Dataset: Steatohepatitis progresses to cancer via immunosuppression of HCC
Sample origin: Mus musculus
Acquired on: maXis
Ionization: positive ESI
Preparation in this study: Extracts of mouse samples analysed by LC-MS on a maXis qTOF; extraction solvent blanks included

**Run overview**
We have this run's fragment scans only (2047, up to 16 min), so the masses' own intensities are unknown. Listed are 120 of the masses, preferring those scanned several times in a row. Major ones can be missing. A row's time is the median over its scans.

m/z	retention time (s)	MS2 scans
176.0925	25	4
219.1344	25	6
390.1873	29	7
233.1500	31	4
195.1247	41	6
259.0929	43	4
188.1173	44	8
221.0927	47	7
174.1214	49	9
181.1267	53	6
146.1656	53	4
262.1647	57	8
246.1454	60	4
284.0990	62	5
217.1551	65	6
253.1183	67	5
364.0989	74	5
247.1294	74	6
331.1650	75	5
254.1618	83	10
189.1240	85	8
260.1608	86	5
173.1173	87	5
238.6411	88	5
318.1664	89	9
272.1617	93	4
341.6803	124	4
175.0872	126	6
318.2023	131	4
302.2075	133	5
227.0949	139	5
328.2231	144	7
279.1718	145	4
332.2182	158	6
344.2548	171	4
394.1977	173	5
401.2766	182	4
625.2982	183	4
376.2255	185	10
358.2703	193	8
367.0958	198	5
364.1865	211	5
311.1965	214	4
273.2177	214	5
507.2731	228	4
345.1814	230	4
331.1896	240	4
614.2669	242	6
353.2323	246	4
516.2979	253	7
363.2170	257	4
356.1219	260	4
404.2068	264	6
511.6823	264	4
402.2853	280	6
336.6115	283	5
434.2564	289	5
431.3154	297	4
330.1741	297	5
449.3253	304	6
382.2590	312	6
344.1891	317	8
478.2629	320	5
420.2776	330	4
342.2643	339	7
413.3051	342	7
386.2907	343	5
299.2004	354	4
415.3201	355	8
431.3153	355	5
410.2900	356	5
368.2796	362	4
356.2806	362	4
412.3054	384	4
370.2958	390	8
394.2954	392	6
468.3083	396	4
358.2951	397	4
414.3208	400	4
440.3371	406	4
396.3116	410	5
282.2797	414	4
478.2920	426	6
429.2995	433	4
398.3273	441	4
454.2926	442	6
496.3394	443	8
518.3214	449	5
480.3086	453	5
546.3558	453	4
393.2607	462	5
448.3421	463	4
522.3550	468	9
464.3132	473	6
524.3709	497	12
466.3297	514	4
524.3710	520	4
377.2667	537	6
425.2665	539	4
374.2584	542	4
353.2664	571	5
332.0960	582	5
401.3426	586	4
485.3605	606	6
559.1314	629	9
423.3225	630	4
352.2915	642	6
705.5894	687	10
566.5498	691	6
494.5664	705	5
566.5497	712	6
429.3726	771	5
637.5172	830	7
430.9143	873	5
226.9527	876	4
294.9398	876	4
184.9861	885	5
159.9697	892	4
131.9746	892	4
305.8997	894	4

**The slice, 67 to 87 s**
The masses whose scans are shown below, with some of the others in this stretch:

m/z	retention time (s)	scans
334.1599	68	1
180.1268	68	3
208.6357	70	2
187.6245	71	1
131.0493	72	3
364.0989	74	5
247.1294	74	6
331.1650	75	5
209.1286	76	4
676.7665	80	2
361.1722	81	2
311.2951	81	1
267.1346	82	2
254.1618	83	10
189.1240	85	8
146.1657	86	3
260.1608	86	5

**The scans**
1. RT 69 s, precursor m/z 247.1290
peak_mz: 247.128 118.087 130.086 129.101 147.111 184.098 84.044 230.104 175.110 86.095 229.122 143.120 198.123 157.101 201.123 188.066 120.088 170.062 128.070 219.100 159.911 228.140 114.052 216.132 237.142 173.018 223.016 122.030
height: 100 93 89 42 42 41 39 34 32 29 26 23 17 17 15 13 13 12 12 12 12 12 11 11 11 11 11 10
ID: Ion C10H19N2O5+, likely [M+H]+ of C10H18N2O5; structure open. Confidence 0.81.
Structure candidates for C10H18N2O5 [M+H]+, most likely first:
gamma-glutamylvaline, CC(C)C(NC(=O)CCC(N)C(=O)O)C(=O)O (0.21)
2-amino-5-[[(1S)-1-carboxybutyl]amino]-5-oxopentanoic acid, CCCC(NC(=O)CCC(N)C(=O)O)C(=O)O (0.12)
none of these (0.67)
Annotated peaks:
247.128: C10H19N2O5+ precursor
230.104: C10H16NO5+ loss of NH3
219.100: C8H15N2O5+ loss of C2H4
201.123: C9H17N2O3+ loss of CH2O2
184.098: C9H14NO3+ loss of CH5NO2
147.111: C6H15N2O2+ loss of C4H4O3
130.086: C6H12NO2+ loss of C4H7NO3
129.101: C6H13N2O+ loss of C4H6O4
128.070: C6H10NO2+ loss of C4H9NO3
118.087: C5H12NO2+ loss of C5H7NO3
86.095: C5H12N+ loss of C5H7NO5
84.044: C4H6NO+ loss of C6H13NO4

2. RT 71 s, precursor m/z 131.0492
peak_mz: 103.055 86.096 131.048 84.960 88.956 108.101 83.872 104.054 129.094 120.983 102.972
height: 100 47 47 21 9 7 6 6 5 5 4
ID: Precursor loses CO to 103.055. Formula: undetermined. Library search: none.

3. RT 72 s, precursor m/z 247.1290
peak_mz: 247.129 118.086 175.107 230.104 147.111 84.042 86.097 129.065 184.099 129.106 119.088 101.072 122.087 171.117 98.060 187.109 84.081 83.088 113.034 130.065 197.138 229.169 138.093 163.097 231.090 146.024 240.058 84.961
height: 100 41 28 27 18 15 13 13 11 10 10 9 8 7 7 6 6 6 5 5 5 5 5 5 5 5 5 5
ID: Ion C10H19N2O5+, likely [M+H]+ of C10H18N2O5; structure open. Confidence 0.77.
Structure candidates for C10H18N2O5 [M+H]+, most likely first:
2-amino-5-[[(1S)-1-carboxybutyl]amino]-5-oxopentanoic acid, CCCC(NC(=O)CCC(N)C(=O)O)C(=O)O (0.38)
gamma-glutamylvaline, CC(C)C(NC(=O)CCC(N)C(=O)O)C(=O)O (0.26)
none of these (0.36)
Annotated peaks:
247.129: C10H19N2O5+ precursor
230.104: C10H16NO5+ loss of NH3
187.109: C8H15N2O3+ loss of C2H4O2
175.107: C7H15N2O3+ loss of C3H4O2
163.097: C7H15O4+ loss of C3H4N2O
147.111: C6H15N2O2+ loss of C4H4O3
138.093: C8H12NO+ loss of C2H7NO4
130.065: C9H8N+
129.065: C5H9N2O2+ loss of C5H10O3
118.086: C5H12NO2+ loss of C5H7NO3
113.034: C4H5N2O2+ loss of C6H14O3
101.072: C4H9N2O+ loss of C6H10O4
98.060: C5H8NO+ loss of C5H11NO4
86.097: C5H12N+ loss of C5H7NO5
84.081: C5H10N+ loss of C5H9NO5

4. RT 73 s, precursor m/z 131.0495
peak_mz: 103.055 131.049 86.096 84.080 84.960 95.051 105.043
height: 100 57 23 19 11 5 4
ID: Precursor loses CO to 103.055. By mass alone: 103.055 C8H7+, 84.080 C5H10N+. Often a marker: 84.080 (lysine or pipecolate immonium); isomers are possible. Formula: undetermined. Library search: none.

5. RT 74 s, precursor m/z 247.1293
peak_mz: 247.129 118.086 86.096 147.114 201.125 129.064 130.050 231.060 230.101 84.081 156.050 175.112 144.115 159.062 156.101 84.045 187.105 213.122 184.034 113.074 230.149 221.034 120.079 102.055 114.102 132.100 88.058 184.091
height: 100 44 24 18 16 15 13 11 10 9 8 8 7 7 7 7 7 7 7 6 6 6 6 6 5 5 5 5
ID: Ion C10H19N2O5+, likely [M+H]+ of C10H18N2O5; structure open.

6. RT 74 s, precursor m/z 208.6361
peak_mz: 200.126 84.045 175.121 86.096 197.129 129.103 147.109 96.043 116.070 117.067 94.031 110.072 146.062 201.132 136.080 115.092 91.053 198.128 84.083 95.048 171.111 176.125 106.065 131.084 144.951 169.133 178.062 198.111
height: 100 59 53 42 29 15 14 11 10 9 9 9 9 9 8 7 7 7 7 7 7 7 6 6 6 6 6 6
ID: Formula: undetermined. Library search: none.

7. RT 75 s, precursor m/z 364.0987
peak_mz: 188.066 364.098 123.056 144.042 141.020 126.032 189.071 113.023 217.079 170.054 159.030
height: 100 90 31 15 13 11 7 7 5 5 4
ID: Ion C12H18N3O10+, likely [M+H]+ of C12H17N3O10; structure open. Confidence 0.95. Likely class: Organooxygen compounds.
Structure candidates for C12H17N3O10 [M+H]+, most likely first:
O=C(O)C1OC(OCCn2c([N+](=O)[O-])cnc2CO)C(O)C(O)C1O (0.24)
O=C(O)C1OC(OCc2ncc([N+](=O)[O-])n2CCO)C(O)C(O)C1O (in silico) (0.04)
none of these (0.72)
Annotated peaks:
364.098: C12H18N3O10+ precursor
188.066: C6H10N3O4+ loss of C6H8O6
159.030: C6H7O5+
123.056: C6H7N2O+
113.023: C5H5O3+

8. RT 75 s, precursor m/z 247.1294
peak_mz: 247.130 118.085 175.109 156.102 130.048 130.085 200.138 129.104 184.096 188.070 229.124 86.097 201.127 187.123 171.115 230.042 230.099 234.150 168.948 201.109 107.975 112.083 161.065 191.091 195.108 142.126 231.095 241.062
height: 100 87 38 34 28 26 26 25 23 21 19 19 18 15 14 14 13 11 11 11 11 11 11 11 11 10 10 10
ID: Ion C10H19N2O5+, likely [M+H]+ of C10H18N2O5; structure open. Confidence 0.74. Likely class: Carboxylic acids and derivatives.
Structure candidates for C10H18N2O5 [M+H]+, most likely first:
2-amino-5-[[(1S)-1-carboxybutyl]amino]-5-oxopentanoic acid, CCCC(NC(=O)CCC(N)C(=O)O)C(=O)O (0.37)
gamma-glutamylvaline, CC(C)C(NC(=O)CCC(N)C(=O)O)C(=O)O (0.24)
none of these (0.39)
Annotated peaks:
247.130: C10H19N2O5+ precursor
191.091: C8H15O5+ loss of C2H4N2
184.096: C9H14NO3+ loss of CH5NO2
175.109: C7H15N2O3+ loss of C3H4O2
156.102: C8H14NO2+ loss of C2H5NO3
130.085: C6H12NO2+ loss of C4H7NO3
130.048: C5H8NO3+ loss of C5H11NO2
129.104: C6H13N2O+ loss of C4H6O4
118.085: C5H12NO2+ loss of C5H7NO3
86.097: C5H12N+ loss of C5H7NO5

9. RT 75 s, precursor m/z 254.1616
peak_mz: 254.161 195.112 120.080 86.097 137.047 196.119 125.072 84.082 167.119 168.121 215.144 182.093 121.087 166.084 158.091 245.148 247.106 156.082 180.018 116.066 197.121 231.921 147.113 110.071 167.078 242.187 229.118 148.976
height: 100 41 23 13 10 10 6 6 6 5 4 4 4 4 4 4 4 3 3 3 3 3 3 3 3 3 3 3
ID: Ion C11H20N5O2+, likely [M+H]+ of C11H19N5O2; structure open. A better scan would help confirm this. Confidence 0.84.
Structure candidates for C11H19N5O2 [M+H]+, most likely first:
Verpacamide A, NC(N)=NCCCC1NC(=O)C2CCCN2C1=O (0.41)
none of these (0.59)
Annotated peaks:
254.161: C11H20N5O2+ precursor
196.119: C8H14N5O+ loss of C3H6O
195.112: C10H15N2O2+ loss of CH5N3
182.093: C8H12N3O2+ loss of C3H8N2
167.119: C9H15N2O+ loss of C2H5N3O
158.091: C6H12N3O2+ loss of C5H8N2
147.113: C6H15N2O2+ loss of C5H5N3
137.047: C5H5N4O+ loss of C6H15NO
125.072: C6H9N2O+ loss of C5H11N3O
120.080: C8H10N+ loss of C3H10N4O2
110.071: C5H8N3+ loss of C6H12N2O2
86.097: C5H12N+ loss of C6H8N4O2
84.082: C5H10N+ loss of C6H10N4O2

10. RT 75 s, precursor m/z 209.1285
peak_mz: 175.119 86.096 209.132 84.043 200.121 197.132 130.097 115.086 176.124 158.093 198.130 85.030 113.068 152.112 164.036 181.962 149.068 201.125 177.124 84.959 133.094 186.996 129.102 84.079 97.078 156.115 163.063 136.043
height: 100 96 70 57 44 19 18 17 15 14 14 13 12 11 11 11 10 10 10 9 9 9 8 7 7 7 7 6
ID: By mass alone: 115.086 C5H11N2O+, 97.078 C5H9N2+, 86.096 C5H12N+, 85.030 C4H5O2+, 84.079 C5H10N+. Often a marker: 86.096 (leucine or isoleucine immonium); isomers are possible. Formula: undetermined. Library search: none.

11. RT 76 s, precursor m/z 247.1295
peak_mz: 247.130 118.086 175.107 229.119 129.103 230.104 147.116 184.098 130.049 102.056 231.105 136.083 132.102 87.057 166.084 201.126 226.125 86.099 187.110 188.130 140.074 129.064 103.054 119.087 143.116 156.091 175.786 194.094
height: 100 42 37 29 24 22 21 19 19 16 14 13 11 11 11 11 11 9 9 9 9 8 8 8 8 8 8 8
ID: Ion C10H19N2O5+, likely [M+H]+ of C10H18N2O5; structure open. Confidence 0.74. Likely class: Carboxylic acids and derivatives.
Structure candidates for C10H18N2O5 [M+H]+, most likely first:
gamma-glutamylvaline, CC(C)C(NC(=O)CCC(N)C(=O)O)C(=O)O (0.21)
2-amino-5-[[(1S)-1-carboxybutyl]amino]-5-oxopentanoic acid, CCCC(NC(=O)CCC(N)C(=O)O)C(=O)O (0.09)
CC(C)C(N)C(=O)OC(=O)C(N)CCC(=O)O (0.05)
H-glu-val-oh, CC(C)C(NC(=O)C(N)CCC(=O)O)C(=O)O (0.03)
none of these (0.62)
Annotated peaks:
247.130: C10H19N2O5+ precursor
230.104: C10H16NO5+ loss of NH3
229.119: C10H17N2O4+ loss of H2O
184.098: C9H14NO3+ loss of CH5NO2
175.107: C7H15N2O3+ loss of C3H4O2
132.102: C6H14NO2+ loss of C4H5NO3
130.049: C5H8NO3+ loss of C5H11NO2
129.103: C6H13N2O+ loss of C4H6O4
129.064: C5H9N2O2+ loss of C5H10O3
118.086: C5H12NO2+ loss of C5H7NO3
103.054: C8H7+
102.056: C4H8NO2+ loss of C6H11NO3
87.057: C3H7N2O+ loss of C7H12O4

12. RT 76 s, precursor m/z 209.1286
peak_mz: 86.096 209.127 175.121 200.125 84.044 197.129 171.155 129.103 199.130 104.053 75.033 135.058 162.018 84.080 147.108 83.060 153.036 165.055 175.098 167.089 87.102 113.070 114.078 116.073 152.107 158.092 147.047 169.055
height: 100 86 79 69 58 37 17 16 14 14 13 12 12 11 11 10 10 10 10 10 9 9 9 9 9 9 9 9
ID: Tentative composition C11H17N2O2+. This spectrum alone may not be enough to confirm it. Confidence 0.62.
Annotated peaks:
209.127: C11H17N2O2+ precursor
152.107: C9H14NO+ loss of C2H3NO
129.103: C6H13N2O+ loss of C5H4O
113.070: C5H9N2O+ loss of C6H8O
86.096: C5H12N+ loss of C6H5NO2
84.080: C5H10N+ loss of C6H7NO2
84.044: C4H6NO+ loss of C7H11NO
83.060: C4H7N2+ loss of C7H10O2

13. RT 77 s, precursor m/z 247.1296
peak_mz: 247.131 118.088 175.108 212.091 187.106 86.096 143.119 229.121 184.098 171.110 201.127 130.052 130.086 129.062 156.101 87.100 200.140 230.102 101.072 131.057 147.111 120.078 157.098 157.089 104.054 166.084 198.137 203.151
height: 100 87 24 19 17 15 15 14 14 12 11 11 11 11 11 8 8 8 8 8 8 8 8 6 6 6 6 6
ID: Tentative composition C10H19N2O5+. Confidence 0.59.
Structure candidates for C10H18N2O5 [M+H]+, most likely first:
gamma-glutamylvaline, CC(C)C(NC(=O)CCC(N)C(=O)O)C(=O)O (0.38)
none of these (0.62)
Annotated peaks:
247.131: C10H19N2O5+ precursor
230.102: C10H16NO5+ loss of NH3
212.091: C10H14NO4+ loss of H2O + NH3
187.106: C8H15N2O3+ loss of C2H4O2
184.098: C9H14NO3+ loss of CH5NO2
175.108: C7H15N2O3+ loss of C3H4O2
157.098: C7H13N2O2+ loss of C3H6O3
156.101: C8H14NO2+ loss of C2H5NO3
147.111: C6H15N2O2+ loss of C4H4O3
143.119: C7H15N2O+ loss of C3H4O4
130.086: C6H12NO2+ loss of C4H7NO3
118.088: C5H12NO2+ loss of C5H7NO3
101.072: C4H9N2O+ loss of C6H10O4
86.096: C5H12N+ loss of C5H7NO5

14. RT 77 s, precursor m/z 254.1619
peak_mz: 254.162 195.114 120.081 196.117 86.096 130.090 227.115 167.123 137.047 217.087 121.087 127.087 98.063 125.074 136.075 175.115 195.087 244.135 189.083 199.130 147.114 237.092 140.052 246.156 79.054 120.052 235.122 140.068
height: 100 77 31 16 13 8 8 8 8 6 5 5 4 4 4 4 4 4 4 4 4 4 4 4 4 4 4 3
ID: Ion C11H20N5O2+, likely [M+H]+ of C11H19N5O2; structure open. Confidence 0.85. Likely class: Carboxylic acids and derivatives. A better scan would help confirm this.
Structure candidates for C11H19N5O2 [M+H]+, most likely first:
Verpacamide A, NC(N)=NCCCC1NC(=O)C2CCCN2C1=O (0.41)
none of these (0.59)
Annotated peaks:
254.162: C11H20N5O2+ precursor
195.114: C10H15N2O2+ loss of CH5N3
195.087: C8H11N4O2+ loss of C3H9N
147.114: C6H15N2O2+ loss of C5H5N3
136.075: C8H10NO+ loss of C3H10N4O
127.087: C6H11N2O+ loss of C5H9N3O
120.081: C8H10N+ loss of C3H10N4O2
86.096: C5H12N+ loss of C6H8N4O2
79.054: C6H7+ loss of C5H13N5O2

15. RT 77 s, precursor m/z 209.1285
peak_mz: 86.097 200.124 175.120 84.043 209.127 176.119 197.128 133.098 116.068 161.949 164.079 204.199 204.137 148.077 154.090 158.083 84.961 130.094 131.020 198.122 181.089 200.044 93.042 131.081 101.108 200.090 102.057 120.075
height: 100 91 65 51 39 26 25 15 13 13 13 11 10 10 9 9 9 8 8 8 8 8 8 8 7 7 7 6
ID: By mass alone: 101.108 C5H13N2+, 86.097 C5H12N+. Often a marker: 86.097 (leucine or isoleucine immonium); isomers are possible. Formula: undetermined. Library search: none.

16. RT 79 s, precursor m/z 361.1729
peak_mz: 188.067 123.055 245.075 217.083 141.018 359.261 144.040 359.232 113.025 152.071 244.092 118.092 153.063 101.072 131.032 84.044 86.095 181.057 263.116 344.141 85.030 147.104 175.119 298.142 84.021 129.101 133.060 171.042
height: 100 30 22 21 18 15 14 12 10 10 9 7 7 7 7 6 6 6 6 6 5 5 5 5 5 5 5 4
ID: By mass alone: 113.025 C5H5O3+, 101.072 C4H9N2O+, 86.095 C5H12N+. Formula: undetermined. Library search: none.

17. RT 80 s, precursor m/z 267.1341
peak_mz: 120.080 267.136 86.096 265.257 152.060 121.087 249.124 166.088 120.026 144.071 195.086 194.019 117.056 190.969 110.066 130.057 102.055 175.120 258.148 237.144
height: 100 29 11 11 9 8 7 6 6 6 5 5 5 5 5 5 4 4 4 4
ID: Ion C13H19N2O4+, likely [M+H]+ of C13H18N2O4; structure open. Confidence 0.91. Likely class: Carboxylic acids and derivatives.
Annotated peaks:
267.136: C13H19N2O4+ precursor
249.124: C13H17N2O3+ loss of H2O
121.087: C5H13O3+ loss of C8H6N2O
120.080: C8H10N+ loss of C5H9NO4
117.056: C5H9O3+ loss of C8H10N2O
102.055: C4H8NO2+ loss of C9H11NO2
86.096: C5H12N+ loss of C8H7NO4

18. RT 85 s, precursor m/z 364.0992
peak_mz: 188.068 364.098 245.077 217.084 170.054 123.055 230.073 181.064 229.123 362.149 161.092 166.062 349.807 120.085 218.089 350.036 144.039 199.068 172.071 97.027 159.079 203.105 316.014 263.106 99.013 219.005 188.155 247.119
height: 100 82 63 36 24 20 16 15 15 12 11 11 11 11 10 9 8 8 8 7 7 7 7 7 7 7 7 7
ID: Ion C12H18N3O10+, likely [M+H]+ of C12H17N3O10; structure open. Confidence 0.86. Likely class: Organooxygen compounds. A better scan would help confirm this.
Structure candidates for C12H17N3O10 [M+H]+, most likely first:
O=C(O)C1OC(OCCn2c([N+](=O)[O-])cnc2CO)C(O)C(O)C1O (0.19)
O=C(O)C1OC(OCc2ncc([N+](=O)[O-])n2CCO)C(O)C(O)C1O (in silico) (0.03)
none of these (0.78)
Annotated peaks:
364.098: C12H18N3O10+ precursor
245.077: C9H13N2O6+ loss of C3H5NO4
172.071: C6H10N3O3+ loss of C6H8O7
170.054: C6H8N3O3+ loss of C6H10O7
166.062: C7H8N3O2+ loss of C5H10O8
161.092: C6H13N2O3+
159.079: C11H11O+
144.039: C4H6N3O3+
123.055: C6H7N2O+

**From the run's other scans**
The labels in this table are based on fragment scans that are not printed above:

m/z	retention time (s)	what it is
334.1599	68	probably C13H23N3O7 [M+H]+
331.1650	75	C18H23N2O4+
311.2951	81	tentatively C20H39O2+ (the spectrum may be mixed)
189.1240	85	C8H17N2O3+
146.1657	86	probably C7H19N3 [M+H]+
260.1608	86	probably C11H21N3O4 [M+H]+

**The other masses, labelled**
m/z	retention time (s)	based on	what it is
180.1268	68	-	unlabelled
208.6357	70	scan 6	unlabelled
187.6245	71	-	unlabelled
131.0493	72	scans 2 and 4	unlabelled
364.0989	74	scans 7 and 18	probably C12H17N3O10 [M+H]+
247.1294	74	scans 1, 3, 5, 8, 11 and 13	probably C10H18N2O5 [M+H]+
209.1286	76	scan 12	tentatively C11H17N2O2+
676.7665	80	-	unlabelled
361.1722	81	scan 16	unlabelled
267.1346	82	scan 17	probably C13H18N2O4 [M+H]+
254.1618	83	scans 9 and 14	probably C11H19N5O2 [M+H]+